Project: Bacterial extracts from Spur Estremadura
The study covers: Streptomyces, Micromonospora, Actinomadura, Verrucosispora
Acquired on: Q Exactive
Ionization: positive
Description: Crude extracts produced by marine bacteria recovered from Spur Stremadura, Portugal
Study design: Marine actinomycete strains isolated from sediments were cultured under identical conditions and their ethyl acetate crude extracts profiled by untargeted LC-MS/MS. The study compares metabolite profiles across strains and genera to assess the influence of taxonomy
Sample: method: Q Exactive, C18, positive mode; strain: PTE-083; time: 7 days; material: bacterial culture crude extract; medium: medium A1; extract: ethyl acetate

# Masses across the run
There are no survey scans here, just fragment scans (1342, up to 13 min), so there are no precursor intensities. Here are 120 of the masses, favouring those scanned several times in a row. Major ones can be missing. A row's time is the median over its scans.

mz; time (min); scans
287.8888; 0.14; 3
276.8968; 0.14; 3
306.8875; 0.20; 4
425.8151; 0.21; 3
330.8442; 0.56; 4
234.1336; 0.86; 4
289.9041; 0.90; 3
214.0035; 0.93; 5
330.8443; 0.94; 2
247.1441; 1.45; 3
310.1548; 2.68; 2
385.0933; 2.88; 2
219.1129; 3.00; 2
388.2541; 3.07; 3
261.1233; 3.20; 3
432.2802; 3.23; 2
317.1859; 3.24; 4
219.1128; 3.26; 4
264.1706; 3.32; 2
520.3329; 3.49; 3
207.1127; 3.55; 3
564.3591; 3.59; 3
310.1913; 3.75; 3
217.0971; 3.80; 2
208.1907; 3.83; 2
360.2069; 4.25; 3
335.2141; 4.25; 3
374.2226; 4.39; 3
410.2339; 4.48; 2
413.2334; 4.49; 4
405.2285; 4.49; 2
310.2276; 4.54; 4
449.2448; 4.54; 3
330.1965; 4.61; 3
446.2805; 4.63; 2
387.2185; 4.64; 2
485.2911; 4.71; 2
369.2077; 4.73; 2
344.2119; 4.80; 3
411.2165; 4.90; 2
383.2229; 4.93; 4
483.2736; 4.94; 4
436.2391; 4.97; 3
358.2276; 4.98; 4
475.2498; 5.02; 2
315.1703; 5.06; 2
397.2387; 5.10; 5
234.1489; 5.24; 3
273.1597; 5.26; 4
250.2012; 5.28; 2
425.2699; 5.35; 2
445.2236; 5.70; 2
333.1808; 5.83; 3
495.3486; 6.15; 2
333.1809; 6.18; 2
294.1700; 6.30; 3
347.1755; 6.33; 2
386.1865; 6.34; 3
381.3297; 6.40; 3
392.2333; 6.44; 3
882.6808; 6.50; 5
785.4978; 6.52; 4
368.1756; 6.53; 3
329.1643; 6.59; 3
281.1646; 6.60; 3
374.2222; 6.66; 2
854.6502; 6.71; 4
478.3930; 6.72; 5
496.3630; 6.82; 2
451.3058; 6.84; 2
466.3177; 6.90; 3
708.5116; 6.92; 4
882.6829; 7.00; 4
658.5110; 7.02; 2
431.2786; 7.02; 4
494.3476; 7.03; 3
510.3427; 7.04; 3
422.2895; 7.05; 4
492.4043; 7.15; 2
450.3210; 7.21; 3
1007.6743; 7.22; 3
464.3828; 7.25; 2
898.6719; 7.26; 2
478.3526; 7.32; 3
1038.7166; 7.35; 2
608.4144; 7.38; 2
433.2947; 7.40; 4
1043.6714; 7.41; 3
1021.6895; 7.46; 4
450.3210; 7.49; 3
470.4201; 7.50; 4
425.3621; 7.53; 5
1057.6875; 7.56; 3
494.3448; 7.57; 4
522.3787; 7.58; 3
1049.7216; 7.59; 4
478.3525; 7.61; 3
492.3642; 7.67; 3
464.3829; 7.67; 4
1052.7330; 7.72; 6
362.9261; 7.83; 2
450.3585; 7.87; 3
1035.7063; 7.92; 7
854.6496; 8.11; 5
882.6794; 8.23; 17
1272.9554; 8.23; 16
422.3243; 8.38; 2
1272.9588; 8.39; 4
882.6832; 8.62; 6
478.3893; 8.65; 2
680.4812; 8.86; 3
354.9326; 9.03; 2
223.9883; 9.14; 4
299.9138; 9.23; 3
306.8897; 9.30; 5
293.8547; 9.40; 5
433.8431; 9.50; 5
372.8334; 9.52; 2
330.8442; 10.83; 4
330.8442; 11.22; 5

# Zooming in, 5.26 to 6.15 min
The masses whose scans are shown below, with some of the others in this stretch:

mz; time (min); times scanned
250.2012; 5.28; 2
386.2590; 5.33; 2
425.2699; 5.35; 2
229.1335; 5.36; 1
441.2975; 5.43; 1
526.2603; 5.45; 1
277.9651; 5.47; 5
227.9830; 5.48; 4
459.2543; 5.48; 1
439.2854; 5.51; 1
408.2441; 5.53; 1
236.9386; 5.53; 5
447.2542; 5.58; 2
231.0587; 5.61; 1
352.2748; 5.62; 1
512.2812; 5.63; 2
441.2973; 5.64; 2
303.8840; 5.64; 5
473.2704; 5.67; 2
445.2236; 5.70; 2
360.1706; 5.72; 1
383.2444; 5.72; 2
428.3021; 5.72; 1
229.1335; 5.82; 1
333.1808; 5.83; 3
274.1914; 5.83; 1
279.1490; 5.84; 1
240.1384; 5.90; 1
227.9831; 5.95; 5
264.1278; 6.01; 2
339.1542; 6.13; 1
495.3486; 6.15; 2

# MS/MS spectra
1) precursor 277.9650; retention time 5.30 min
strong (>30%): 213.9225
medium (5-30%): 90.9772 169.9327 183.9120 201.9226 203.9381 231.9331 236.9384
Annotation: Reads as inorganic or metal-containing ion. Estimated probability 0.80.

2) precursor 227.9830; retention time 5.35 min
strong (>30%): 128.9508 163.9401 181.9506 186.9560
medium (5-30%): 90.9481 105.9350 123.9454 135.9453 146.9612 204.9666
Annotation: Reads as inorganic or metal-containing ion. Estimated probability 0.80.

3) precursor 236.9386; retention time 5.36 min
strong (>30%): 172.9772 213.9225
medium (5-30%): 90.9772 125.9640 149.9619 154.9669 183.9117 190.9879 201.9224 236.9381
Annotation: Reads as inorganic or metal-containing ion. Estimated probability 0.80.

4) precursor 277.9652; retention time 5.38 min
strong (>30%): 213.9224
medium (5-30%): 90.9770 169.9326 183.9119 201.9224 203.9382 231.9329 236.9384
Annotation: Reads as inorganic or metal-containing ion. Estimated probability 0.80.

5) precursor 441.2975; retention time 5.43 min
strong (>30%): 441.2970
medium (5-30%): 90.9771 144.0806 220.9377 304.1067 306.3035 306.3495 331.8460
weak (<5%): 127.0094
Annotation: Best ion formula, uncertain: C26H42NaO4+. A better scan would help confirm this.

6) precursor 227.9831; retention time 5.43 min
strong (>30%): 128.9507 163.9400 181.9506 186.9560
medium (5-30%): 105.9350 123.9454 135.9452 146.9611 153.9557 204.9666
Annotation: Reads as inorganic or metal-containing ion. Estimated probability 0.80.

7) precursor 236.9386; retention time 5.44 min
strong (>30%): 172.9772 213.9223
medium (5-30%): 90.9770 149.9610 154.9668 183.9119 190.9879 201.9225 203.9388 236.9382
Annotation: Reads as inorganic or metal-containing ion. Estimated probability 0.80.

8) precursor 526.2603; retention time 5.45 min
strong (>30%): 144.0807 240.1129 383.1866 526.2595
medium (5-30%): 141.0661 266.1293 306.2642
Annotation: By mass alone: 144.0807 C10H10N+, 141.0661 C6H9N2O2+. Formula: undetermined. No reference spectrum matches.

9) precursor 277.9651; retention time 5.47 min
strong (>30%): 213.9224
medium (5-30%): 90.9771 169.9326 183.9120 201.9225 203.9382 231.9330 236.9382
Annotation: Reads as inorganic or metal-containing ion. Estimated probability 0.80.

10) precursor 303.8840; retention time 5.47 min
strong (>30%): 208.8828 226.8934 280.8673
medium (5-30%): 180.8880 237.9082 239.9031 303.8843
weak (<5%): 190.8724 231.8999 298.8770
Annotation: Reads as inorganic or metal-containing ion. Estimated probability 0.80.

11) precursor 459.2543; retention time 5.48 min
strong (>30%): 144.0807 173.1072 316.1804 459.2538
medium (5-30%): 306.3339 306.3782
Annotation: By mass alone: 173.1072 C11H13N2+, 144.0807 C10H10N+. Tentative formulas, best first: C31H31N4+, score 0.35. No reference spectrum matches.

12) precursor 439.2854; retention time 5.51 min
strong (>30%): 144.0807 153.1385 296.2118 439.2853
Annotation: [M+H]+ of C29H34N4; best candidate, uncertain: CCC1CN2CCc3c([nH]c4ccccc34)C2CC1CC1Cc2[nH]c3ccccc3c2CN1. Estimated probability 0.52.
Peaks: 144.0807 C10H10N+ | 153.1385 C9H17N2+ | 296.2118 C19H26N3+ | 439.2853 C29H35N4+ (precursor)
Structure candidates for C29H34N4 [M+H]+, most likely first: CCC1CN2CCc3c([nH]c4ccccc34)C2CC1CC1Cc2[nH]c3ccccc3c2CN1, p=0.52 | Ochrolifuanine A, CCC1CN2CCc3c([nH]c4ccccc34)C2CC1CC1NCCc2c1[nH]c1ccccc21, p=0.06 | other, p=0.42

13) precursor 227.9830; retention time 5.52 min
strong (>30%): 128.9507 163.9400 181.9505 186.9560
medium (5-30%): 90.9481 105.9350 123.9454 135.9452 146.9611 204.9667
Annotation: Reads as inorganic or metal-containing ion. Estimated probability 0.80.

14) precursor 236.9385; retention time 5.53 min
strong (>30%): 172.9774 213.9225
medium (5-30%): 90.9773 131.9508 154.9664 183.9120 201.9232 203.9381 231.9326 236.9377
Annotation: Reads as inorganic or metal-containing ion. Estimated probability 0.80.

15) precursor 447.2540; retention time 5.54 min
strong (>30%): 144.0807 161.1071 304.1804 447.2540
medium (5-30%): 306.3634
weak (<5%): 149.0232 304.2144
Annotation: Best ion formula, uncertain: C30H31N4+. Estimated probability 0.57.
Peaks: 144.0807 C10H10N+ | 161.1071 C10H13N2+ | 304.1804 C20H22N3+ | 447.2540 C30H31N4+ (precursor)

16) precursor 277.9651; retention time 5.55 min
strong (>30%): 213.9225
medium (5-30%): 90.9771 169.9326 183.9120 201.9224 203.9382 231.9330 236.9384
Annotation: Reads as inorganic or metal-containing ion. Estimated probability 0.80.

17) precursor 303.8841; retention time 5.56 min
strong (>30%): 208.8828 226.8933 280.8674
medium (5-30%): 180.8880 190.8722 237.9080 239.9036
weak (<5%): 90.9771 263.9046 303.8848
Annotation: Reads as inorganic or metal-containing ion. Estimated probability 0.80.

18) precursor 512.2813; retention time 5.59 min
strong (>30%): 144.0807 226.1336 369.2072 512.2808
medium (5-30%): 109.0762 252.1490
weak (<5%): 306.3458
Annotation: By mass alone: 144.0807 C10H10N+, 109.0762 C6H9N2+. Tentative formulas, best first: C34H34N5+, score 0.15. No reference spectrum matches.

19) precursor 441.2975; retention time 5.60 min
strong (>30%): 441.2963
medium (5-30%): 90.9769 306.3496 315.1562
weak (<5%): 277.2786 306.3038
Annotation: Best ion formula, uncertain: C26H42NaO4+.

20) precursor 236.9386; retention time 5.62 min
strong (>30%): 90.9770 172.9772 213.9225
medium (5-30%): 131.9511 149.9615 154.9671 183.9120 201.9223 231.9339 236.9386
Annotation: Reads as inorganic or metal-containing ion. Estimated probability 0.80.

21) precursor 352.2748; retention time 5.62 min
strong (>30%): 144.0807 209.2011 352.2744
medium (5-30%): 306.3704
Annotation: Composition C23H34N3+; not identified further. Estimated probability 0.99. Class: Indoles and derivatives.
Peaks: 144.0807 C10H10N+ | 209.2011 C13H25N2+ | 352.2744 C23H34N3+ (precursor)
Structure candidates for C23H34N3 [M]+, most likely first: CCCc1n(CCc2c[nH]c3ccccc23)c(C)c(C)[n+]1CCC(C)C, p=0.14 | other, p=0.86

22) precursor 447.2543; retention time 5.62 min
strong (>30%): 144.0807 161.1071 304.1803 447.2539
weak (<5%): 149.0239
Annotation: Best ion formula, uncertain: C30H31N4+. Estimated probability 0.57.
Peaks: 144.0807 C10H10N+ | 161.1071 C10H13N2+ | 304.1803 C20H22N3+ | 447.2539 C30H31N4+ (precursor)

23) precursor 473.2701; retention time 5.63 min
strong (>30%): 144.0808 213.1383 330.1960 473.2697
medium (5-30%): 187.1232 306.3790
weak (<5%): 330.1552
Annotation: By mass alone: 144.0808 C10H10N+. Tentative formulas, best first: C32H33N4+, score 0.20. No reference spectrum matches.

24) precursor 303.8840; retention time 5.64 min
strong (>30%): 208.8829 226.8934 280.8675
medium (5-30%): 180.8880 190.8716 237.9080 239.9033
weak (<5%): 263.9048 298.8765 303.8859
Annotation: Reads as inorganic or metal-containing ion. Estimated probability 0.80.

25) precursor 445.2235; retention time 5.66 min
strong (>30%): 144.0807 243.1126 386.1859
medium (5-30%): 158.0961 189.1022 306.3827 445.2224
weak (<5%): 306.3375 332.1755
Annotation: Ion C26H29N4O3+, likely [M+H]+ of C26H28N4O3; structure open. Estimated probability 0.85. Class: Indoles and derivatives.
Peaks: 144.0807 C10H10N+ | 158.0961 C11H12N+ | 189.1022 C11H13N2O+ | 243.1126 C14H15N2O2+ | 332.1755 C21H22N3O+ | 386.1859 C24H24N3O2+ | 445.2224 C26H29N4O3+ (precursor)

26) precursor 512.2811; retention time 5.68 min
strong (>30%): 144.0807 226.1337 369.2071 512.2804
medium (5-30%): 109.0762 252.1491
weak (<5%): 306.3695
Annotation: By mass alone: 144.0807 C10H10N+, 109.0762 C6H9N2+. Tentative formulas, best first: C34H34N5+, score 0.15. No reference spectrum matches.

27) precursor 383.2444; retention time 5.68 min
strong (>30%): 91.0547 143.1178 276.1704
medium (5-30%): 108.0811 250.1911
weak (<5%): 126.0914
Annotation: [M+H]+ of C22H30N4O2, probably 1-benzyl-3-[6-(benzylcarbamoylamino)hexyl]urea, O=C(NCCCCCCNC(=O)NCc1ccccc1)NCc1ccccc1. Estimated probability 0.74. Class: Benzene and substituted derivatives.
Peaks: 91.0547 C7H7+ benzyl/tropylium | 108.0811 C7H10N+ (piece *NCc1ccccc1) | 126.0914 C7H12NO+ | 143.1178 C7H15N2O+ | 250.1911 C14H24N3O+ (piece *NCCCCCCNC(=O)NCc1ccccc1) | 276.1704 C15H22N3O2+ (piece *C(=O)NCCCCCCNC(=O)NCc1ccccc1)
Structure candidates for C22H30N4O2 [M+H]+, most likely first: 1-benzyl-3-[6-(benzylcarbamoylamino)hexyl]urea, O=C(NCCCCCCNC(=O)NCc1ccccc1)NCc1ccccc1, p=0.74 | other, p=0.26

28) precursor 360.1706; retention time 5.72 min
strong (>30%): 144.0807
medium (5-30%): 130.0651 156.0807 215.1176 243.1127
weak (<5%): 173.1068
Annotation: Ion C22H22N3O2+, likely [M+H]+ of C22H21N3O2; structure open. Estimated probability 0.99.
Peaks: 130.0651 C9H8N+ | 144.0807 C10H10N+ | 156.0807 C11H10N+ | 173.1068 C11H13N2+ | 215.1176 C13H15N2O+ | 243.1127 C14H15N2O2+

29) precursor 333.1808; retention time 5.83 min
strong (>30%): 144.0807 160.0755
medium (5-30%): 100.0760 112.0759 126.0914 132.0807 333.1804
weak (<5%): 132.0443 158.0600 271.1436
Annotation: Ion C18H25N2O4+, likely [M+H]+ of C18H24N2O4; structure open. Estimated probability 0.94.
Peaks: 100.0760 C5H10NO+ | 112.0759 C6H10NO+ | 126.0914 C7H12NO+ | 132.0443 C8H6NO+ | 132.0807 C9H10N+ | 144.0807 C10H10N+ | 158.0600 C10H8NO+ | 160.0755 C10H10NO+ | 271.1436 C16H19N2O2+ | 333.1804 C18H25N2O4+ (precursor)
Structure candidates for C18H24N2O4 [M+H]+, most likely first: CC(C)C(C)C(=O)N(CCc1c[nH]c2ccc(O)cc12)C(=O)CO, p=0.11 | O=C(O)CCCCCCC(=O)NCCc1c[nH]c2ccc(O)cc12, p=0.03 | other, p=0.86

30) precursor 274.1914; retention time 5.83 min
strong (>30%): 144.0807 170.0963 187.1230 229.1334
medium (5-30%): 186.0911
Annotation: Composition C16H24N3O+; not identified further. Estimated probability 0.93.
Peaks: 144.0807 C10H10N+ | 170.0963 C12H12N+ | 186.0911 C12H12NO+ | 187.1230 C12H15N2+ | 229.1334 C14H17N2O+

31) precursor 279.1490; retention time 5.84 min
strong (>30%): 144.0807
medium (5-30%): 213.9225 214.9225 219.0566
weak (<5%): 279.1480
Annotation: [M+H]+ of C18H18N2O; best candidate, uncertain: N-[2-(1H-indol-3-yl)ethyl]-2-phenylacetamide, O=C(Cc1ccccc1)NCCc1c[nH]c2ccccc12. Estimated probability 0.62.
Peaks: 144.0807 C10H10N+ | 279.1480 C18H19N2O+ (precursor)
Structure candidates for C18H18N2O [M+H]+, most likely first: N-[2-(1H-indol-3-yl)ethyl]-2-phenylacetamide, O=C(Cc1ccccc1)NCCc1c[nH]c2ccccc12, p=0.62 | other, p=0.38

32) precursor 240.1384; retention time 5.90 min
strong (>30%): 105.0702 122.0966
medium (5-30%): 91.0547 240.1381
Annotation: [M+H]+ of C16H17NO, probably 2-phenyl-N-(2-phenylethyl)acetamide, O=C(Cc1ccccc1)NCCc1ccccc1. Estimated probability 0.72. Class: Benzene and substituted derivatives.
Peaks: 91.0547 C7H7+ benzyl/tropylium | 105.0702 C8H9+ (piece *CCc1ccccc1) | 122.0966 C8H12N+ (piece *NCCc1ccccc1) | 240.1381 C16H18NO+ (precursor)
Structure candidates for C16H17NO [M+H]+, most likely first: 2-phenyl-N-(2-phenylethyl)acetamide, O=C(Cc1ccccc1)NCCc1ccccc1, p=0.72 | other, p=0.28

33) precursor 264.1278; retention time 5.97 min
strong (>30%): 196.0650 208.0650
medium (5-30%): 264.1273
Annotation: Ion C12H18N5S+, likely [M+H]+ of C12H17N5S; structure open. Estimated probability 0.99. Class: Imidazopyrimidines.
Peaks: 196.0650 C7H10N5S+ | 208.0650 C8H10N5S+ | 264.1273 C12H18N5S+ (precursor)
Structure candidates for C12H17N5S [M+H]+, most likely first: CSc1nc(NCC=C(C)C)c2ncn(C)c2n1, p=0.50 | CSc1nc(NCC=C(C)C)c2c(ncn2C)n1, p=0.09 | CSc1nc(NCC=C(C)C)c2n[nH]c(C)c2n1, p=0.03 | other, p=0.38

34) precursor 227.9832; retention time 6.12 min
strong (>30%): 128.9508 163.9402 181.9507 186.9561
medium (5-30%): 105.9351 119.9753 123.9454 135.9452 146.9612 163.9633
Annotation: Reads as inorganic or metal-containing ion. Estimated probability 0.80.

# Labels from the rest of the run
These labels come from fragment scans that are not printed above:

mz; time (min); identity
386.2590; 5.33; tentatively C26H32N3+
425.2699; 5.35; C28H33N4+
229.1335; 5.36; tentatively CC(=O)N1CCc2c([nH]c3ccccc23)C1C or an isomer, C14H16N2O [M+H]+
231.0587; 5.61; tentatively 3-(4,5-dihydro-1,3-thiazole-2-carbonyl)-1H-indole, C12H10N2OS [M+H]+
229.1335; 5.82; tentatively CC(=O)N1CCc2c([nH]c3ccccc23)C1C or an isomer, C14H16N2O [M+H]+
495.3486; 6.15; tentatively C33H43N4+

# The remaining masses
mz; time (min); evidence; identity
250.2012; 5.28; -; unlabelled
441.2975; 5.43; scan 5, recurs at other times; tentatively C26H42NaO4+ (perhaps background, or a peak's tail)
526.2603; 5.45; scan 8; unlabelled
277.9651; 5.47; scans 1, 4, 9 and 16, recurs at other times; probably an inorganic or metal-containing ion (perhaps background, or a peak's tail)
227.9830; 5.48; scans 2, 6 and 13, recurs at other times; probably an inorganic or metal-containing ion (perhaps background, or a peak's tail)
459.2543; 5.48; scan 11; unlabelled
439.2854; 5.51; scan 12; tentatively CCC1CN2CCc3c([nH]c4ccccc34)C2CC1CC1Cc2[nH]c3ccccc3c2CN1, C29H34N4 [M+H]+
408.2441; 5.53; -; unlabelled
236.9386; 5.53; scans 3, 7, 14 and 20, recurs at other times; probably an inorganic or metal-containing ion (perhaps background, or a peak's tail)
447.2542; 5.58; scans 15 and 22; tentatively C30H31N4+
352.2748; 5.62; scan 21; C23H34N3+
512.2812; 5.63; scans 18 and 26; unlabelled
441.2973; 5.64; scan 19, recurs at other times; tentatively C26H42NaO4+ (perhaps background, or a peak's tail)
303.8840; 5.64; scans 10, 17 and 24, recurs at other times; probably an inorganic or metal-containing ion (perhaps background, or a peak's tail)
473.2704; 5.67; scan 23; unlabelled
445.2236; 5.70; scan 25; probably C26H28N4O3 [M+H]+
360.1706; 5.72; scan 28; probably C22H21N3O2 [M+H]+
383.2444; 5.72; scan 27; likely 1-benzyl-3-[6-(benzylcarbamoylamino)hexyl]urea, C22H30N4O2 [M+H]+, usually a lab contaminant
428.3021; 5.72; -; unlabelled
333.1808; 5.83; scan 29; probably C18H24N2O4 [M+H]+
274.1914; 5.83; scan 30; C16H24N3O+
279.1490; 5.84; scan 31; tentatively N-[2-(1H-indol-3-yl)ethyl]-2-phenylacetamide, C18H18N2O [M+H]+
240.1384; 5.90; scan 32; likely 2-phenyl-N-(2-phenylethyl)acetamide, C16H17NO [M+H]+
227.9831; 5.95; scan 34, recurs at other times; probably an inorganic or metal-containing ion (perhaps background, or a peak's tail)
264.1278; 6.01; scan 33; probably C12H17N5S [M+H]+
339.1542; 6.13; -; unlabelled